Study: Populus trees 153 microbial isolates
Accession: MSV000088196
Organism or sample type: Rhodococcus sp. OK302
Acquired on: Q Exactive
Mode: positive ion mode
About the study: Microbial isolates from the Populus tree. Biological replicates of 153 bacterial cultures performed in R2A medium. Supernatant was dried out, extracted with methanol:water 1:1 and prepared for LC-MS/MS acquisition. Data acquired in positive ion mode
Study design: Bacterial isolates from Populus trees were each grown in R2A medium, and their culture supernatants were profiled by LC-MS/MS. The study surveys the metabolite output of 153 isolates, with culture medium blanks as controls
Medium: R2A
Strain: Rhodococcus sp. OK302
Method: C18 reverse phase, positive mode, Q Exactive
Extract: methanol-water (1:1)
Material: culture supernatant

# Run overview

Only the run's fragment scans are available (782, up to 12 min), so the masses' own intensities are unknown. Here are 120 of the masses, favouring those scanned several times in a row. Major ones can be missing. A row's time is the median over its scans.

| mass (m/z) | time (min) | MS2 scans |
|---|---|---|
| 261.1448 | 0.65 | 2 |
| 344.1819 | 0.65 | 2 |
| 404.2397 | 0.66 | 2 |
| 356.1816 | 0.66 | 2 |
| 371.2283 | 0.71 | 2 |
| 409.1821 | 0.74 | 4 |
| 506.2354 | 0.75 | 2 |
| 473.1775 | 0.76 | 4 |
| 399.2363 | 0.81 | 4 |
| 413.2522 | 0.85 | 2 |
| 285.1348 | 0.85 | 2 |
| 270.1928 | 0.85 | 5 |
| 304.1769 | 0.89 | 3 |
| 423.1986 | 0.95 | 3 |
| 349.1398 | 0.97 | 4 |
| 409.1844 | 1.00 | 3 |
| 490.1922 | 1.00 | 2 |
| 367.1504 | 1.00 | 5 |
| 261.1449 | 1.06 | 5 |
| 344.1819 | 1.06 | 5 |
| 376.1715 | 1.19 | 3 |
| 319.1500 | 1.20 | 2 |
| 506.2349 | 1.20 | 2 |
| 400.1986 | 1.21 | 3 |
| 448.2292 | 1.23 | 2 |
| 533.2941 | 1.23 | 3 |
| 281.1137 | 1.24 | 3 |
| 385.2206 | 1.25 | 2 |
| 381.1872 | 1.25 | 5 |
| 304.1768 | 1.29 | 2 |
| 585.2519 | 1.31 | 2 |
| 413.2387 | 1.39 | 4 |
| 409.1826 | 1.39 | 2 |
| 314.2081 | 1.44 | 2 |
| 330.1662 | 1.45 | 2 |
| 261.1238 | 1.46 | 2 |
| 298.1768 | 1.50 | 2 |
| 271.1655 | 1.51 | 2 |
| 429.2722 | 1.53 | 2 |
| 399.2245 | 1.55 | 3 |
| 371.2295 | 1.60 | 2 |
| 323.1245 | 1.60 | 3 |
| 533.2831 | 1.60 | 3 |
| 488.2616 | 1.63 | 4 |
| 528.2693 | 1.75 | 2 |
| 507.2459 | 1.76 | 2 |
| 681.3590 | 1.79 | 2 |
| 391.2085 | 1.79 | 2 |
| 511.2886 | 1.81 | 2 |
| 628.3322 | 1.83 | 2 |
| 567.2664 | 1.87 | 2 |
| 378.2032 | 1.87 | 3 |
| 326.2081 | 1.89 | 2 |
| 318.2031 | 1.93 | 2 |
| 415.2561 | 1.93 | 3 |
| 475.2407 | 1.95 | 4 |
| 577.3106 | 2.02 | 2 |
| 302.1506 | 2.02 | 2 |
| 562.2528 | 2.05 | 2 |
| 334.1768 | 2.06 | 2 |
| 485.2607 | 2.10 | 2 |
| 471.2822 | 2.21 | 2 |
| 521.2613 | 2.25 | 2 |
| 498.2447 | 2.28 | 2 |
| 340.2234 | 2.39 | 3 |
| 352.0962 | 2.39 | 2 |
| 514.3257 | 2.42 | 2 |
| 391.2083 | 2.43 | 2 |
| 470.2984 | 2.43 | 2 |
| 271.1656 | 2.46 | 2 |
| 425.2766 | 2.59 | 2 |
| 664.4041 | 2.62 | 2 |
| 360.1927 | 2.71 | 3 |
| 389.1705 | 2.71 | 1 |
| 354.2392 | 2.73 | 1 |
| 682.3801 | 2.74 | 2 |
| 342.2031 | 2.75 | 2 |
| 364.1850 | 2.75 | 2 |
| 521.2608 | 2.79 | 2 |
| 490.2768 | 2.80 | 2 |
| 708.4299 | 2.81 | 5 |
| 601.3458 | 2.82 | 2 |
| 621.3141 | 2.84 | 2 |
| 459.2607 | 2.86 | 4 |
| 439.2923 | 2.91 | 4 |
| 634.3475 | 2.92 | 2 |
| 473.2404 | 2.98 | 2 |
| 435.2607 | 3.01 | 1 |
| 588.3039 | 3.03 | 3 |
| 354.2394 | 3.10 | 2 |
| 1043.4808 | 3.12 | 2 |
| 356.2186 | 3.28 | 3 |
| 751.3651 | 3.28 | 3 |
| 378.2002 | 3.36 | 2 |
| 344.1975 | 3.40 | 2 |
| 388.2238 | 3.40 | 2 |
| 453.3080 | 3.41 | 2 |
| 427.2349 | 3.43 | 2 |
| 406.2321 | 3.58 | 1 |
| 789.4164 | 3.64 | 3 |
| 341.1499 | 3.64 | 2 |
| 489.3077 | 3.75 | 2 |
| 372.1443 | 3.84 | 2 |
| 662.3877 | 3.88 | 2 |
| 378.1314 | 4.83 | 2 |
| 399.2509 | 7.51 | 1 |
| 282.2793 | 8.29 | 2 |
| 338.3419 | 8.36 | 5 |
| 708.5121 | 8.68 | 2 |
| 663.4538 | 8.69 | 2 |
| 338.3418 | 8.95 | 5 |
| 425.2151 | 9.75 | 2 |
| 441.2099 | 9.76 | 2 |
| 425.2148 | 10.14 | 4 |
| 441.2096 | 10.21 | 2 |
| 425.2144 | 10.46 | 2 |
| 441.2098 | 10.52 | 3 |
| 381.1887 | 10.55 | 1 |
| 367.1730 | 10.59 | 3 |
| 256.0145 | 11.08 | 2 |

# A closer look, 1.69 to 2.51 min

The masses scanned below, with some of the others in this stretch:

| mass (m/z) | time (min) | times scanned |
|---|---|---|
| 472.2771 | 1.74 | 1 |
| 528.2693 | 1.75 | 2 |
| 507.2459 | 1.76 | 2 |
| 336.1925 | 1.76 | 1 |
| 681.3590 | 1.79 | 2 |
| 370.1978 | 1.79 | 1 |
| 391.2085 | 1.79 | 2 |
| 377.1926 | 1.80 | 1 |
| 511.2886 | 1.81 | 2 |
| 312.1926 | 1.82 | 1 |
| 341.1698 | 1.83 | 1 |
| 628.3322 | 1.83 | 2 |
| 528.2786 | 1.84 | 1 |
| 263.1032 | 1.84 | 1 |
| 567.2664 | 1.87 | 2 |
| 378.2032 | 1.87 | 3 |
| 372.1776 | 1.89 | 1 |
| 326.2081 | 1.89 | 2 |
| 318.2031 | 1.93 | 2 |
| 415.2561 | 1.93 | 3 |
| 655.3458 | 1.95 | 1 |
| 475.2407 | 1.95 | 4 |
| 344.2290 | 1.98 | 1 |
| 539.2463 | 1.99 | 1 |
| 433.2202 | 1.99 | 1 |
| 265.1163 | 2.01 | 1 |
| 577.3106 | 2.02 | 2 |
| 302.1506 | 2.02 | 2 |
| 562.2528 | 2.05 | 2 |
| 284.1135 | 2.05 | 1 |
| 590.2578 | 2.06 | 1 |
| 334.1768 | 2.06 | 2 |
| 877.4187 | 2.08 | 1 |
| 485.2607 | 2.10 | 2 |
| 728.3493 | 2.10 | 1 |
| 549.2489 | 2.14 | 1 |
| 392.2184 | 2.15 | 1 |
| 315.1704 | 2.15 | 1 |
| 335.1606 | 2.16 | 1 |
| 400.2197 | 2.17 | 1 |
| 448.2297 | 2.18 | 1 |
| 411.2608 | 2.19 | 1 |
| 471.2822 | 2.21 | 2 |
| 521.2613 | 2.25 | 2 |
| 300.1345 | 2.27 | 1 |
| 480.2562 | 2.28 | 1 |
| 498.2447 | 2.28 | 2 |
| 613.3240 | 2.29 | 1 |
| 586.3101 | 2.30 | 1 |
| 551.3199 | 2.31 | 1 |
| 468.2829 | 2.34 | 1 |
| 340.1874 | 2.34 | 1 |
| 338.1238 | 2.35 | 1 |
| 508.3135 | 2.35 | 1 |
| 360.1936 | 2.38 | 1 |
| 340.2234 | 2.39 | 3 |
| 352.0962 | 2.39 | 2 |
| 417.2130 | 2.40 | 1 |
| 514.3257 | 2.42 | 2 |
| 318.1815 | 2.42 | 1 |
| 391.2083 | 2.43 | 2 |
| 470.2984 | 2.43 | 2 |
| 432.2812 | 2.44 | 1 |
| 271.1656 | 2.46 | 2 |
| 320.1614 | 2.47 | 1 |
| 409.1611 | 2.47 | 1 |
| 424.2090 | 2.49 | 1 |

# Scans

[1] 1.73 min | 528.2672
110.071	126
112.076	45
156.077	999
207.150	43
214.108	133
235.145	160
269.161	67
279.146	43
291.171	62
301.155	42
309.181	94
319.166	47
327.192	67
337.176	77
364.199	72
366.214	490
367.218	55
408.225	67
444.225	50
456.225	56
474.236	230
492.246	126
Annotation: Likely formula C23H37N5O9 ([M+H]+, ion C23H38N5O9+). Estimated probability 0.80.
Fragment ions:
  110.071: C5H8N3+
  112.076: C6H10NO+
  156.077: C6H10N3O2+
  207.150: C12H19N2O+
  214.108: C10H16NO4+
  235.145: C13H19N2O2+
  269.161: C12H21N4O3+
  279.146: C13H19N4O3+
  291.171: C16H23N2O3+
  301.155: C17H21N2O3+
  309.181: C16H25N2O4+
  319.166: C17H23N2O4+
  327.192: C16H27N2O5+
  337.176: C17H25N2O5+
  364.199: C17H26N5O4+
  366.214: C17H28N5O4+
  408.225: C19H30N5O5+
  474.236: C23H32N5O6+
  492.246: C23H34N5O7+

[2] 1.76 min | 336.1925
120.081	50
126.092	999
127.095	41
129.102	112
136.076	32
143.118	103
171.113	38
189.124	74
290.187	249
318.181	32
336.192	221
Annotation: Likely formula C17H25N3O4 ([M+H]+, ion C17H26N3O4+). Estimated probability 0.98.
Candidates for C17H25N3O4 [M+H]+, with the chance of each:
  CC(=O)NCCCCC(N)C(=O)NC(Cc1ccccc1)C(=O)O (in silico): 17%
  something else: 83%
Fragment ions:
  126.092: C7H12NO+
  129.102: C6H13N2O+
  143.118: C7H15N2O+
  189.124: C8H17N2O3+
  290.187: C16H24N3O2+
  336.192: C17H26N3O4+ (precursor)

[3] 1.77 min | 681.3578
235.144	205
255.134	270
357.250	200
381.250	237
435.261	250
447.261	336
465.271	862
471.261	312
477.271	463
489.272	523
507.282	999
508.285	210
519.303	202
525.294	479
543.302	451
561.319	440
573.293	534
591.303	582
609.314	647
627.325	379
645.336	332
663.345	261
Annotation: Tentative composition C30H49N8O10+. This scan alone may not settle the call. Estimated probability 0.65.
Fragment ions:
  235.144: C13H19N2O2+
  255.134: C12H19N2O4+
  435.261: C22H35N4O5+
  507.282: C25H39N4O7+
  543.302: C25H43N4O9+
  627.325: C30H43N8O7+
  645.336: C30H45N8O8+
  663.345: C30H47N8O9+

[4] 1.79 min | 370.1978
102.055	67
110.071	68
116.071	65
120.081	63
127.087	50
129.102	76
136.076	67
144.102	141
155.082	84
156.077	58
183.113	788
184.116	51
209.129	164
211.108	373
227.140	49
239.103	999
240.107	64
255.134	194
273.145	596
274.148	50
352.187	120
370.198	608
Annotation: Likely formula C17H27N3O6 ([M+H]+, ion C17H28N3O6+). Estimated probability 0.85.
Fragment ions:
  102.055: C4H8NO2+
  110.071: C5H8N3+
  116.071: C5H10NO2+
  127.087: C6H11N2O+
  129.102: C6H13N2O+
  136.076: C8H10NO+
  144.102: C7H14NO2+
  155.082: C7H11N2O2+
  156.077: C6H10N3O2+
  183.113: C9H15N2O2+
  209.129: C11H17N2O2+
  211.108: C10H15N2O3+
  227.140: C11H19N2O3+
  239.103: C11H15N2O4+
  255.134: C12H19N2O4+
  273.145: C12H21N2O5+
  352.187: C17H26N3O5+
  370.198: C17H28N3O6+ (precursor)

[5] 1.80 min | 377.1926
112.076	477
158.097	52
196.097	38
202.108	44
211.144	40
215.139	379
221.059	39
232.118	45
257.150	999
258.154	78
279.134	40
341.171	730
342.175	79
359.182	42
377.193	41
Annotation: Likely formula C16H28N2O8 ([M+H]+, ion C16H29N2O8+). Estimated probability 0.77.
Fragment ions:
  112.076: C6H10NO+
  158.097: C11H12N+
  202.108: C9H16NO4+
  211.144: C11H19N2O2+
  215.139: C10H19N2O3+
  232.118: C10H18NO5+
  257.150: C12H21N2O4+
  279.134: C14H19N2O4+
  341.171: C16H25N2O6+
  359.182: C16H27N2O7+
  377.193: C16H29N2O8+ (precursor)

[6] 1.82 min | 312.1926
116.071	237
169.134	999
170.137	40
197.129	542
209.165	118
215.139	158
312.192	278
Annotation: [M+H]+ of C15H25N3O4; a weak lead is Pro-Val-Pro, CC(C)C(NC(=O)C1CCCN1)C(=O)N1CCCC1C(=O)O or something close to it. Estimated probability 0.52. Class: Carboxylic acids and derivatives.
Candidates for C15H25N3O4 [M+H]+, with the chance of each:
  Pro-Val-Pro, CC(C)C(NC(=O)C1CCCN1)C(=O)N1CCCC1C(=O)O: 29%
  Val-pro-pro, CC(C)C(N)C(=O)N1CCCC1C(=O)N1CCCC1C(=O)O: 11%
  something else: 60%
Fragment ions:
  116.071: C5H10NO2+
  169.134: C9H17N2O+
  197.129: C10H17N2O2+
  209.165: C12H21N2O+
  215.139: C10H19N2O3+
  312.192: C15H26N3O4+ (precursor)

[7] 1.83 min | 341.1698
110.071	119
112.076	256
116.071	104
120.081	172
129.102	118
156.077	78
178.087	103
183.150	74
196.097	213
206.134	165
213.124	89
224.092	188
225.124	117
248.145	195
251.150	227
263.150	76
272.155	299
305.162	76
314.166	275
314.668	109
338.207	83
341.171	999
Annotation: Likely formula C16H24N2O6 ([M+H]+, ion C16H25N2O6+). This scan alone may not settle the call. Estimated probability 0.73.
Fragment ions:
  112.076: C6H10NO+
  116.071: C5H10NO2+
  129.102: C6H13N2O+
  178.087: C10H12NO2+
  183.150: C10H19N2O+
  196.097: C10H14NO3+
  213.124: C10H17N2O3+
  224.092: C11H14NO4+
  225.124: C11H17N2O3+
  263.150: C12H23O6+
  341.171: C16H25N2O6+ (precursor)

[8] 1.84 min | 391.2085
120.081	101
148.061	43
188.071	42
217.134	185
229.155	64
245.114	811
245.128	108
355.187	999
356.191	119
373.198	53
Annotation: Likely formula C17H30N2O8 ([M+H]+, ion C17H31N2O8+). Estimated probability 0.88. Class: Carboxylic acids and derivatives. This scan alone may not settle the call.
Fragment ions:
  148.061: C5H10NO4+
  188.071: C11H10NO2+
  229.155: C11H21N2O3+
  245.114: C10H17N2O5+
  245.128: C14H17N2O2+
  355.187: C17H27N2O6+
  373.198: C17H29N2O7+

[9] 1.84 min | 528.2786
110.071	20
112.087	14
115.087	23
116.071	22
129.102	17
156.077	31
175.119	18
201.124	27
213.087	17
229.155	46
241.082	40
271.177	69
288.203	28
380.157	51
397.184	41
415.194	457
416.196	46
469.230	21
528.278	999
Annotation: Likely formula C22H37N7O8 ([M+H]+, ion C22H38N7O8+). Estimated probability 0.78.
Fragment ions:
  110.071: C5H8N3+
  115.087: C5H11N2O+
  116.071: C5H10NO2+
  156.077: C6H10N3O2+
  201.124: C9H17N2O3+
  229.155: C11H21N2O3+
  241.082: C10H13N2O5+
  271.177: C12H23N4O3+
  288.203: C12H26N5O3+
  380.157: C16H22N5O6+
  397.184: C16H25N6O6+
  415.194: C16H27N6O7+
  469.230: C21H33N4O8+
  528.278: C22H38N7O8+ (precursor)

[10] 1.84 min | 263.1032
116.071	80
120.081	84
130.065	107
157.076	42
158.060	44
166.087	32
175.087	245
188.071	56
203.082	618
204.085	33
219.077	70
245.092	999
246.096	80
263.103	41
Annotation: Ion formula C13H15N2O4+; adduct and structure open. Estimated probability 1.00.
Fragment ions:
  116.071: C5H10NO2+
  130.065: C9H8N+
  157.076: C10H9N2+
  158.060: C10H8NO+
  175.087: C10H11N2O+
  188.071: C11H10NO2+
  203.082: C11H11N2O2+
  219.077: C11H11N2O3+
  245.092: C13H13N2O3+
  263.103: C13H15N2O4+ (precursor)

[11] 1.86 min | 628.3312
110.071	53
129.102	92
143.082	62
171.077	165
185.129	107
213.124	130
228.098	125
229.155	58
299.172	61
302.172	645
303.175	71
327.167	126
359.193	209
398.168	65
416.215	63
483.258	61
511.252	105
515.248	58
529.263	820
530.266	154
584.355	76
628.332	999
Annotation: Tentative composition C27H46N7O10+. Estimated probability 0.51.
Fragment ions:
  110.071: C5H8N3+
  129.102: C6H13N2O+
  143.082: C6H11N2O2+
  171.077: C7H11N2O3+
  185.129: C9H17N2O2+
  213.124: C10H17N2O3+
  228.098: C9H14N3O4+
  229.155: C11H21N2O3+
  299.172: C13H23N4O4+
  327.167: C14H23N4O5+
  398.168: C16H24N5O7+
  416.215: C17H30N5O7+
  511.252: C22H35N6O8+
  515.248: C21H35N6O9+
  529.263: C22H37N6O9+
  628.332: C27H46N7O10+ (precursor)

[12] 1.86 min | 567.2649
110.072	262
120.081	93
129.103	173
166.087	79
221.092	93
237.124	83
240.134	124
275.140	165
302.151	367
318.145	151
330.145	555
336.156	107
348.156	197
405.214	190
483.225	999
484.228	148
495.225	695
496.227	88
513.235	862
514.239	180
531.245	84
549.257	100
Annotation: Small ions: 166.087 C9H12NO2+, 129.103 C6H13N2O+, 110.072 C5H8N3+. Commonly read as 110.072 (histidine immonium), though other structures fit. No confident formula. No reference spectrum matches.

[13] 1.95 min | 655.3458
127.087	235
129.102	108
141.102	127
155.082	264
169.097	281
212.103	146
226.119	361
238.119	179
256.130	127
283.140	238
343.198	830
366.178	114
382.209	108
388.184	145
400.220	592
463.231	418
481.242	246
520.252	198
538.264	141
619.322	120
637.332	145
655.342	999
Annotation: Small ions: 169.097 C8H13N2O2+, 155.082 C7H11N2O2+, 141.102 C7H13N2O+, 129.102 C6H13N2O+, 127.087 C6H11N2O+. Candidate ion formulas, none certain: C33H47N6O8+ 0.30. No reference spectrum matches.

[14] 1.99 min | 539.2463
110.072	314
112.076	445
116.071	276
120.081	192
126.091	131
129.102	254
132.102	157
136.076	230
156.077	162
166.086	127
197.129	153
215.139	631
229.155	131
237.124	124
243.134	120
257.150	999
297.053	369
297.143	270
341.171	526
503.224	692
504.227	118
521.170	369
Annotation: Likely formula C22H38N2O13 ([M+H]+, ion C22H39N2O13+). Estimated probability 0.88.
Fragment ions:
  112.076: C6H10NO+
  116.071: C5H10NO2+
  126.091: C7H12NO+
  129.102: C6H13N2O+
  132.102: C6H14NO2+
  136.076: C8H10NO+
  166.086: C9H12NO2+
  197.129: C10H17N2O2+
  215.139: C10H19N2O3+
  229.155: C11H21N2O3+
  237.124: C12H17N2O3+
  243.134: C11H19N2O4+
  257.150: C12H21N2O4+
  341.171: C16H25N2O6+
  503.224: C22H35N2O11+

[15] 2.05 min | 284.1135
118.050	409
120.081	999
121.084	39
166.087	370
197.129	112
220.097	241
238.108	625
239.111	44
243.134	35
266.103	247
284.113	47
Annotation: Likely formula C13H17NO6 ([M+H]+, ion C13H18NO6+). Estimated probability 0.99.
Candidates for C13H17NO6 [M+H]+, with the chance of each:
  O=C(O)C(Cc1ccccc1)NC(=O)C(O)C(O)CO (in silico): 13%
  something else: 87%
Fragment ions:
  118.050: C4H8NO3+
  166.087: C9H12NO2+
  220.097: C12H14NO3+
  238.108: C12H16NO4+
  266.103: C13H16NO5+
  284.113: C13H18NO6+ (precursor)

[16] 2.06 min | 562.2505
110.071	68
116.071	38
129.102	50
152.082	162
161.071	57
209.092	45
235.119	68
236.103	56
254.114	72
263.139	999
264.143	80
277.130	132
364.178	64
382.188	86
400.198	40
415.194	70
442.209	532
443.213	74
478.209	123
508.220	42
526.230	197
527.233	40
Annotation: Likely formula C26H35N5O9 ([M+H]+, ion C26H36N5O9+). Estimated probability 1.00. Class: Carboxylic acids and derivatives.
Fragment ions:
  110.071: C5H8N3+
  129.102: C6H13N2O+
  152.082: C7H10N3O+
  161.071: C9H9N2O+
  209.092: C10H13N2O3+
  235.119: C11H15N4O2+
  236.103: C11H14N3O3+
  254.114: C11H16N3O4+
  263.139: C14H19N2O3+
  277.130: C13H17N4O3+
  364.178: C20H22N5O2+
  382.188: C20H24N5O3+
  508.220: C26H30N5O6+
  526.230: C26H32N5O7+

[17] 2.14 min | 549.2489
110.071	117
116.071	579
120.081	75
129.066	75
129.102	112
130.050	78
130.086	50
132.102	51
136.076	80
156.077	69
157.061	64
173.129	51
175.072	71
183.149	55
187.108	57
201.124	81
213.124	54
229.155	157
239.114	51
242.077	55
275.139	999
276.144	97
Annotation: Small ions: 173.129 C8H17N2O2+, 157.061 C6H9N2O3+, 156.077 C6H10N3O2+, 136.076 C8H10NO+, 132.102 C6H14NO2+, 130.086 C6H12NO2+, 130.050 C5H8NO3+, 129.102 C6H13N2O+, 129.066 C5H9N2O2+, 116.071 C5H10NO2+, 110.071 C5H8N3+. Candidate ion formulas, none certain: C25H37N6O6S+ 0.17; C19H38N6NaO11+ 0.10. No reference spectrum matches.

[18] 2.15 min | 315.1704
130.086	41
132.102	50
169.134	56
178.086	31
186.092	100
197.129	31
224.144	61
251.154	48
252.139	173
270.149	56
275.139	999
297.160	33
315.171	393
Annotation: Ion formula C18H23N2O3+; adduct and structure open. Estimated probability 0.94.
Fragment ions:
  130.086: C6H12NO2+
  132.102: C6H14NO2+
  169.134: C9H17N2O+
  186.092: C12H12NO+
  224.144: C16H18N+
  251.154: C17H19N2+
  252.139: C17H18NO+
  270.149: C17H20NO2+
  275.139: C15H19N2O3+
  315.171: C18H23N2O3+ (precursor)

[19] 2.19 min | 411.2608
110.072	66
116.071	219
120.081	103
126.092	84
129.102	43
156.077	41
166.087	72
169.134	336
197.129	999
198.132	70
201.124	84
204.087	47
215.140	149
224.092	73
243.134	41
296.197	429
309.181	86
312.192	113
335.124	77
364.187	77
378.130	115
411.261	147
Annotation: Likely formula C20H34N4O5 ([M+H]+, ion C20H35N4O5+). Estimated probability 0.81.
Candidates for C20H34N4O5 [M+H]+, with the chance of each:
  Pro-Val-Val-Pro, CC(C)C(NC(=O)C1CCCN1)C(=O)NC(C(=O)N1CCCC1C(=O)O)C(C)C: 26%
  CC(C)C(N)C(=O)N1CCCC1C(=O)NC(C(=O)N1CCCC1C(=O)O)C(C)C (in silico): 6%
  something else: 68%
Fragment ions:
  110.072: C5H8N3+
  116.071: C5H10NO2+
  126.092: C7H12NO+
  129.102: C6H13N2O+
  156.077: C6H10N3O2+
  166.087: C9H12NO2+
  169.134: C9H17N2O+
  197.129: C10H17N2O2+
  201.124: C9H17N2O3+
  204.087: C8H14NO5+
  215.140: C10H19N2O3+
  224.092: C11H14NO4+
  243.134: C11H19N2O4+
  296.197: C15H26N3O3+
  309.181: C16H25N2O4+
  312.192: C15H26N3O4+
  411.261: C20H35N4O5+ (precursor)

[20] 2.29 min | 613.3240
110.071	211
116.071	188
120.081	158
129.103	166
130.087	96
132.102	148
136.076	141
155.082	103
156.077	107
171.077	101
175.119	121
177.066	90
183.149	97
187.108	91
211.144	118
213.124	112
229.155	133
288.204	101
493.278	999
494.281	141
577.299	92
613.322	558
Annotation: Small ions: 171.077 C7H11N2O3+, 156.077 C6H10N3O2+, 155.082 C7H11N2O2+, 136.076 C8H10NO+, 132.102 C6H14NO2+, 130.087 C6H12NO2+, 129.103 C6H13N2O+, 116.071 C5H10NO2+, 110.071 C5H8N3+. Commonly read as 110.071 (histidine immonium), though other structures fit. No confident formula. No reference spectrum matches.

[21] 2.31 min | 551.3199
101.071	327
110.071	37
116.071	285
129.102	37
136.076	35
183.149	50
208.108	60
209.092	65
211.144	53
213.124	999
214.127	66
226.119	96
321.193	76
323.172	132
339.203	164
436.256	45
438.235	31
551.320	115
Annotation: Likely formula C26H42N6O7 ([M+H]+, ion C26H43N6O7+). Estimated probability 0.95.
Fragment ions:
  101.071: C4H9N2O+
  116.071: C5H10NO2+
  183.149: C10H19N2O+
  208.108: C10H14N3O2+
  209.092: C10H13N2O3+
  211.144: C11H19N2O2+
  213.124: C10H17N2O3+
  226.119: C10H16N3O3+
  321.193: C16H25N4O3+
  323.172: C15H23N4O4+
  339.203: C16H27N4O4+
  436.256: C21H34N5O5+
  551.320: C26H43N6O7+ (precursor)

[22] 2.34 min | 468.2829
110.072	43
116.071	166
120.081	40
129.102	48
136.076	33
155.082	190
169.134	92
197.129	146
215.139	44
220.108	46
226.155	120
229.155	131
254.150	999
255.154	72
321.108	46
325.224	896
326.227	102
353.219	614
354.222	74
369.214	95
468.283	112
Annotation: Likely formula C22H37N5O6 ([M+H]+, ion C22H38N5O6+). Estimated probability 0.96.
Candidates for C22H37N5O6 [M+H]+, with the chance of each:
  CC(C)C(NC(=O)C1CCCN1C(=O)CN)C(=O)NC(C(=O)N1CCCC1C(=O)O)C(C)C (in silico): 12%
  CC(C)C(N)C(=O)N1CCCC1C(=O)NCC(=O)NC(C(=O)N1CCCC1C(=O)O)C(C)C: 9%
  something else: 79%
Fragment ions:
  110.072: C5H8N3+
  116.071: C5H10NO2+
  129.102: C6H13N2O+
  155.082: C7H11N2O2+
  169.134: C9H17N2O+
  197.129: C10H17N2O2+
  215.139: C10H19N2O3+
  220.108: C11H14N3O2+
  226.155: C11H20N3O2+
  229.155: C11H21N2O3+
  254.150: C12H20N3O3+
  325.224: C16H29N4O3+
  353.219: C17H29N4O4+
  369.214: C17H29N4O5+
  468.283: C22H38N5O6+ (precursor)

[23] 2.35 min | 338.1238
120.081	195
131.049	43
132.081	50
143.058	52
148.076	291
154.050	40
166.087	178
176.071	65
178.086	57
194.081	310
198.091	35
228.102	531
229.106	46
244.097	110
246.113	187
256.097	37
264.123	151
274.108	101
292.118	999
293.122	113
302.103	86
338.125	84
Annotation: Ion formula C16H20NO7+; adduct and structure open. Estimated probability 1.00.
Fragment ions:
  131.049: C9H7O+
  132.081: C9H10N+
  148.076: C9H10NO+
  166.087: C9H12NO2+
  176.071: C10H10NO2+
  178.086: C10H12NO2+
  194.081: C10H12NO3+
  228.102: C14H14NO2+
  244.097: C14H14NO3+
  246.113: C14H16NO3+
  264.123: C14H18NO4+
  274.108: C15H16NO4+
  292.118: C15H18NO5+
  302.103: C16H16NO5+
  338.125: C16H20NO7+ (precursor)

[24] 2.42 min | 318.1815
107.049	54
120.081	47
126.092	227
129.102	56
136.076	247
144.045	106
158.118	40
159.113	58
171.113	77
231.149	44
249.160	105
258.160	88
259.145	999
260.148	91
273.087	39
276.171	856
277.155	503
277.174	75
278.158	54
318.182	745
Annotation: Ion formula C17H24N3O3+; adduct and structure open. Estimated probability 1.00.
Fragment ions:
  107.049: C7H7O+
  126.092: C7H12NO+
  129.102: C6H13N2O+
  136.076: C8H10NO+
  144.045: C9H6NO+
  158.118: C8H16NO2+
  159.113: C7H15N2O2+
  171.113: C8H15N2O2+
  231.149: C14H19N2O+
  249.160: C14H21N2O2+
  258.160: C15H20N3O+
  259.145: C15H19N2O2+
  276.171: C15H22N3O2+
  277.155: C15H21N2O3+
  318.182: C17H24N3O3+ (precursor)

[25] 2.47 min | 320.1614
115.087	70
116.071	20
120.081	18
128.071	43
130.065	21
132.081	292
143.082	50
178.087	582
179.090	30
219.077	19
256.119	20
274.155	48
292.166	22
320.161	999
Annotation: Small ions: 143.082 C6H11N2O2+, 132.081 C9H10N+, 128.071 C6H10NO2+, 115.087 C5H11N2O+. Candidate ion formulas, none certain: C16H22N3O4+ 0.46. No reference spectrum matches.

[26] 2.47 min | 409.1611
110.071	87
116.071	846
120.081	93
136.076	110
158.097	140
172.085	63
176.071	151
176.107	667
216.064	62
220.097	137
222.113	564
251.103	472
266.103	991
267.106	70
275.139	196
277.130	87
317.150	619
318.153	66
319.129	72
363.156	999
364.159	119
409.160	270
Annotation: Likely formula C19H24N2O8 ([M+H]+, ion C19H25N2O8+). Estimated probability 0.99. Class: Carboxylic acids and derivatives.
Fragment ions:
  116.071: C5H10NO2+
  136.076: C8H10NO+
  158.097: C11H12N+
  176.071: C10H10NO2+
  176.107: C11H14NO+
  220.097: C12H14NO3+
  222.113: C12H16NO3+
  251.103: C12H15N2O4+
  266.103: C13H16NO5+
  275.139: C15H19N2O3+
  317.150: C17H21N2O4+
  319.129: C16H19N2O5+
  363.156: C18H23N2O6+
  409.160: C19H25N2O8+ (precursor)

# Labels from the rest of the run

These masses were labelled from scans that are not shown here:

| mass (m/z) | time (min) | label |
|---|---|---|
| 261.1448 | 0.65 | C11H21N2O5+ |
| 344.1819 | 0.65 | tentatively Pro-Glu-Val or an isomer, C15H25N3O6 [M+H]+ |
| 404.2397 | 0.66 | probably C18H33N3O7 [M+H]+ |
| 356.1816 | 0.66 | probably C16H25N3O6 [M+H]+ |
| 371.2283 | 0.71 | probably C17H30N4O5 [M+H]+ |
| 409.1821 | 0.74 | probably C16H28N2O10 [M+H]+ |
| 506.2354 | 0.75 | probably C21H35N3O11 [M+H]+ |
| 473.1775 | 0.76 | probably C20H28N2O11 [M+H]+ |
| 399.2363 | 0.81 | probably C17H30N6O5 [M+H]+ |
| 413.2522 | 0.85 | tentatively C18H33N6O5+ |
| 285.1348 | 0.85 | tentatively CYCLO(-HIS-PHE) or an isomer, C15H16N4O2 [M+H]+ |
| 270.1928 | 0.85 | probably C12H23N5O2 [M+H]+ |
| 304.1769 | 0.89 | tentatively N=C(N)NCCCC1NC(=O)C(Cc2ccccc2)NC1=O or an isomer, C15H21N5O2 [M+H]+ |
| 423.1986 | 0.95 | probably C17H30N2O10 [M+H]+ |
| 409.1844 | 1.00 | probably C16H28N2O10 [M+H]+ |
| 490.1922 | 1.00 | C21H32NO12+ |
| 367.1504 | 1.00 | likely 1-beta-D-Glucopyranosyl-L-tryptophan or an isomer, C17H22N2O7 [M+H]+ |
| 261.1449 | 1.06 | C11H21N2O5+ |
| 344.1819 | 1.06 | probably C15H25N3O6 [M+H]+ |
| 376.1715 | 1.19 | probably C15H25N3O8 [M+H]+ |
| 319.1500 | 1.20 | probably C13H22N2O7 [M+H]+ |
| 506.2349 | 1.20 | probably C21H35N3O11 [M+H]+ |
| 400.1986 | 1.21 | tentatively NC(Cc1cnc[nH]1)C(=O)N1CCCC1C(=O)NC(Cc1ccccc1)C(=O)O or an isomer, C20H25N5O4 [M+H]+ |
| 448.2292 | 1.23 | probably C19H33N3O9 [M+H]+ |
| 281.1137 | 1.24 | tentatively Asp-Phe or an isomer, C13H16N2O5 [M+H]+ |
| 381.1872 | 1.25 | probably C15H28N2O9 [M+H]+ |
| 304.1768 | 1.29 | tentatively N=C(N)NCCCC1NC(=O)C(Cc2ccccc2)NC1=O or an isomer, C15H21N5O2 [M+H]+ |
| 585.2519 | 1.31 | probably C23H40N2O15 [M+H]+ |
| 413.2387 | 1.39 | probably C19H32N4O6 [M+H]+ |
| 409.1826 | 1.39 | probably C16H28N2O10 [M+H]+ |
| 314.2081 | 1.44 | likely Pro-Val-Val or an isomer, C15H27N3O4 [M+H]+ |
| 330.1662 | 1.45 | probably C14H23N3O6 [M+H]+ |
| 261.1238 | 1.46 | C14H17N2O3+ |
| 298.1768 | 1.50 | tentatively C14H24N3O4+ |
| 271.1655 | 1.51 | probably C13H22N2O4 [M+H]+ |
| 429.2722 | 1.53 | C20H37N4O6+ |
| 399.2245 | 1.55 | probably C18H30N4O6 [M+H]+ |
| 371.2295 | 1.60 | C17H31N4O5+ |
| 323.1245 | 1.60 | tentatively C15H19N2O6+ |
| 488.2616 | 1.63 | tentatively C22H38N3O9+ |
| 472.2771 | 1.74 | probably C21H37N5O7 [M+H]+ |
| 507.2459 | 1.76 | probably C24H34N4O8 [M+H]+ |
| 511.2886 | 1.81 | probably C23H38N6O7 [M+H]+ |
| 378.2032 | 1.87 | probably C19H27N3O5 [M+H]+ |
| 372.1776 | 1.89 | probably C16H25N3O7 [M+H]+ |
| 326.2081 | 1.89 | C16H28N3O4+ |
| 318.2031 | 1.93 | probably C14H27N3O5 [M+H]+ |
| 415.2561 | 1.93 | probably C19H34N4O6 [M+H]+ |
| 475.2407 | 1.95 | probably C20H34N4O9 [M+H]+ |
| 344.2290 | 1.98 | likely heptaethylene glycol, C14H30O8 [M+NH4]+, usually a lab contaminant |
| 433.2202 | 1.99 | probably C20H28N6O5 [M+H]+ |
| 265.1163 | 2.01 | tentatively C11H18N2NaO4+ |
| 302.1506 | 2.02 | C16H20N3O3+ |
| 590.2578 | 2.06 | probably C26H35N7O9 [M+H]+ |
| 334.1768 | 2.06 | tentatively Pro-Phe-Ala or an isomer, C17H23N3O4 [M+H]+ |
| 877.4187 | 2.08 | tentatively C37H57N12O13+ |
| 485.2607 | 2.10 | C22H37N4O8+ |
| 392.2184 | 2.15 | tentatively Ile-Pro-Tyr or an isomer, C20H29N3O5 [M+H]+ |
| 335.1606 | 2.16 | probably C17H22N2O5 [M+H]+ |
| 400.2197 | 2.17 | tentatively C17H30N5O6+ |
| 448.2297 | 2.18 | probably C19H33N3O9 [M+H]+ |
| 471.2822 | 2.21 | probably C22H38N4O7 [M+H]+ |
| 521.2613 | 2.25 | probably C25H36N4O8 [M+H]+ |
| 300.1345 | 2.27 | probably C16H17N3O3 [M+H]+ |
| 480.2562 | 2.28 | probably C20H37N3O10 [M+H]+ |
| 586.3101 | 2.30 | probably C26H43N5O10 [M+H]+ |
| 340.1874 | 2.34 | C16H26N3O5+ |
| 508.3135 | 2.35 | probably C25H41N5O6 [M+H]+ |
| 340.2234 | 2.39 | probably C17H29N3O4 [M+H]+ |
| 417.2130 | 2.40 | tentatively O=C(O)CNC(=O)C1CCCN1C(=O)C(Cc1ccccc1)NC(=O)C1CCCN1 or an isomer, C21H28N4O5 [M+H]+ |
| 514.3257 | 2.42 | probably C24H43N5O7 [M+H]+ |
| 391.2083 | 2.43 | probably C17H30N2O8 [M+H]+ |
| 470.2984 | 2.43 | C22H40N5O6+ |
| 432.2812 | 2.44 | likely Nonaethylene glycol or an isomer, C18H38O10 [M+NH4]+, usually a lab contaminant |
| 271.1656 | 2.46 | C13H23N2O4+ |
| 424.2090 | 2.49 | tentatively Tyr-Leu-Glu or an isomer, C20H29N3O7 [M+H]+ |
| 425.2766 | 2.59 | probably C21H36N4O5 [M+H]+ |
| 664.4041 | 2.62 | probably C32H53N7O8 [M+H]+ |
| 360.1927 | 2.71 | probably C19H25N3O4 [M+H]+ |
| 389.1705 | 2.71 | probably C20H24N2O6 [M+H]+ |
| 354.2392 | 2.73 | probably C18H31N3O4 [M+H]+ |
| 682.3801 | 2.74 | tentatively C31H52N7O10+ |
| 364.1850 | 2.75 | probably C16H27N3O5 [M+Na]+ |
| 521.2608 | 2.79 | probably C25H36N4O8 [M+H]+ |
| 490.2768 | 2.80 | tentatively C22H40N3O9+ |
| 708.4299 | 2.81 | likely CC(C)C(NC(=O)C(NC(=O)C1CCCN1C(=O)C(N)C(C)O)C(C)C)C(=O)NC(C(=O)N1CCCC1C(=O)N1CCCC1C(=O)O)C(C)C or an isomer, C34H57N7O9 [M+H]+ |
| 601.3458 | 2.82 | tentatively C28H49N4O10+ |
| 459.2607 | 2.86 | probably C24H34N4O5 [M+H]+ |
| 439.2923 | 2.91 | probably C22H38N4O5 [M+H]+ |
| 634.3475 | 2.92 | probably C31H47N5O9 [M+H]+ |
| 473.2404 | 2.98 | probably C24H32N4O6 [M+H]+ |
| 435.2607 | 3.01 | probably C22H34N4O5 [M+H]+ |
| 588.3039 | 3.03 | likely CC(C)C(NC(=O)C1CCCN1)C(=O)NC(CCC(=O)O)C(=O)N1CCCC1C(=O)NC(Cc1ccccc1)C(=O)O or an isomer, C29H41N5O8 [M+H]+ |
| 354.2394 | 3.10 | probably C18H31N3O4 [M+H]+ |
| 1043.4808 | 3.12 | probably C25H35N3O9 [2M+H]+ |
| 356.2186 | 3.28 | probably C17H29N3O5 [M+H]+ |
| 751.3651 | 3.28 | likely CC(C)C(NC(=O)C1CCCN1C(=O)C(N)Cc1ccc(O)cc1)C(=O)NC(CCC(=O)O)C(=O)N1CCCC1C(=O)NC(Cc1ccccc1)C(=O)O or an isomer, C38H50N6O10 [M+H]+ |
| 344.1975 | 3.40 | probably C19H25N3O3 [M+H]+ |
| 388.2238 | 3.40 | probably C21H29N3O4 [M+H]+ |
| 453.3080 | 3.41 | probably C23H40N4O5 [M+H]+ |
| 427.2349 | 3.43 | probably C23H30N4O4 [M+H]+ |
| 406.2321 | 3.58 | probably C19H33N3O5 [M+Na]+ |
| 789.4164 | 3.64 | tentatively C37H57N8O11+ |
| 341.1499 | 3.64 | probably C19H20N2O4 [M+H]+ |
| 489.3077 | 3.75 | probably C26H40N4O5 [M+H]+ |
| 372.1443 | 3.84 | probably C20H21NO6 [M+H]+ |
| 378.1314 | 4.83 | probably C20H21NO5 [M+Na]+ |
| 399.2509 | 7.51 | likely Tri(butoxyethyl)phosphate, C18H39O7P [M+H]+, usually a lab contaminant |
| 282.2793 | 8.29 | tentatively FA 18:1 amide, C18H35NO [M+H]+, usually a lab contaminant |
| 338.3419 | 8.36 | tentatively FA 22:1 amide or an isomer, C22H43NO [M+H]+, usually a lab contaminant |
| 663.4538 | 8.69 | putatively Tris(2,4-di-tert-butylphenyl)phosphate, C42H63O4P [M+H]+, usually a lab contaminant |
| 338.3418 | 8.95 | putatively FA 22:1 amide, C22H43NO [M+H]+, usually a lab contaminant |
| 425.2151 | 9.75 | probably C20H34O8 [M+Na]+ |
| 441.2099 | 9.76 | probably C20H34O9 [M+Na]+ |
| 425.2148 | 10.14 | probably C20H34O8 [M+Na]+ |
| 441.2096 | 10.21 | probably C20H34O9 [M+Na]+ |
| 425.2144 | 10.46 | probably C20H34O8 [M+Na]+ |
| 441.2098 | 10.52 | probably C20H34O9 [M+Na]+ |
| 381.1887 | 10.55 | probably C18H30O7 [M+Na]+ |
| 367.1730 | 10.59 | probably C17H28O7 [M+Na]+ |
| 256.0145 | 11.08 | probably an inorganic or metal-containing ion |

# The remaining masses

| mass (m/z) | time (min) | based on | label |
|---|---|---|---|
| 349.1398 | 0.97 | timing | probably [M+H-H2O]+ of the molecule that gives 367.1504 (likely 1-beta-D-Glucopyranosyl-L-tryptophan or an isomer) |
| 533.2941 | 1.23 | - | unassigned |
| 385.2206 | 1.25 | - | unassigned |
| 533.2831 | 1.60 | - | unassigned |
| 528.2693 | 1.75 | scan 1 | probably C23H37N5O9 [M+H]+ |
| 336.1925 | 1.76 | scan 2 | probably C17H25N3O4 [M+H]+ |
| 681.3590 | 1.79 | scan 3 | tentatively C30H49N8O10+ |
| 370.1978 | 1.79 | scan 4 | probably C17H27N3O6 [M+H]+ |
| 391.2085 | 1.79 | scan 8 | probably C17H30N2O8 [M+H]+ |
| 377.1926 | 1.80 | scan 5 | probably C16H28N2O8 [M+H]+ |
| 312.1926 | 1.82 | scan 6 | tentatively Pro-Val-Pro or an isomer, C15H25N3O4 [M+H]+ |
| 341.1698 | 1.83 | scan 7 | probably C16H24N2O6 [M+H]+ |
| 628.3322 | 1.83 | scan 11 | tentatively C27H46N7O10+ |
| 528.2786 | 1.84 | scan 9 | probably C22H37N7O8 [M+H]+ |
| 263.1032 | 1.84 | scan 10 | C13H15N2O4+ |
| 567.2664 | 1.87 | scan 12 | unassigned |
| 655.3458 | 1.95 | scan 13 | unassigned |
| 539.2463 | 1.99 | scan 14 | probably C22H38N2O13 [M+H]+ |
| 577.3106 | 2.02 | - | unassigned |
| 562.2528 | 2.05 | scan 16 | probably C26H35N5O9 [M+H]+ |
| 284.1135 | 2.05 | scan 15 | probably C13H17NO6 [M+H]+ |
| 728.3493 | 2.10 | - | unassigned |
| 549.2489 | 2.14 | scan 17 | unassigned |
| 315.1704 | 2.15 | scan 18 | C18H23N2O3+ |
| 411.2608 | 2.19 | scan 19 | probably C20H34N4O5 [M+H]+ |
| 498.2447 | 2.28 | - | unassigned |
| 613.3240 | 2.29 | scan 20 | unassigned |
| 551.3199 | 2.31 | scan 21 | probably C26H42N6O7 [M+H]+ |
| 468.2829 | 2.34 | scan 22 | probably C22H37N5O6 [M+H]+ |
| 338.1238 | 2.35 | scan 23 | C16H20NO7+ |
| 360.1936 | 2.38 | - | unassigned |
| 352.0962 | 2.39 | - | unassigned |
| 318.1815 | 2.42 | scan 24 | C17H24N3O3+ |
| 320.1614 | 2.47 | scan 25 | unassigned |
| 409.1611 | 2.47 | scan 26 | probably C19H24N2O8 [M+H]+ |
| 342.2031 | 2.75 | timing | probably [M+H]+ of the molecule that gives 364.1850 (C16H27N3O5) |
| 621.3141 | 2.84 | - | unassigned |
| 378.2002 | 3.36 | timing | probably [M+Na]+ of the molecule that gives 356.2186 (C17H29N3O5) |
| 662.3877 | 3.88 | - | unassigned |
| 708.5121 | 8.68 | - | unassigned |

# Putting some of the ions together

- At 1.00 min, 2 masses probably come from one molecule, likely 1-beta-D-Glucopyranosyl-L-tryptophan or an isomer (C17H22N2O7): 367.1504 [M+H]+ and 349.1398 [M+H-H2O]+.
- At 2.75 min, 2 masses probably come from one molecule, C16H27N3O5: 364.1850 [M+Na]+ and 342.2031 [M+H]+.
- At 3.28 min, 2 masses probably come from one molecule, C17H29N3O5: 356.2186 [M+H]+ and 378.2002 [M+Na]+.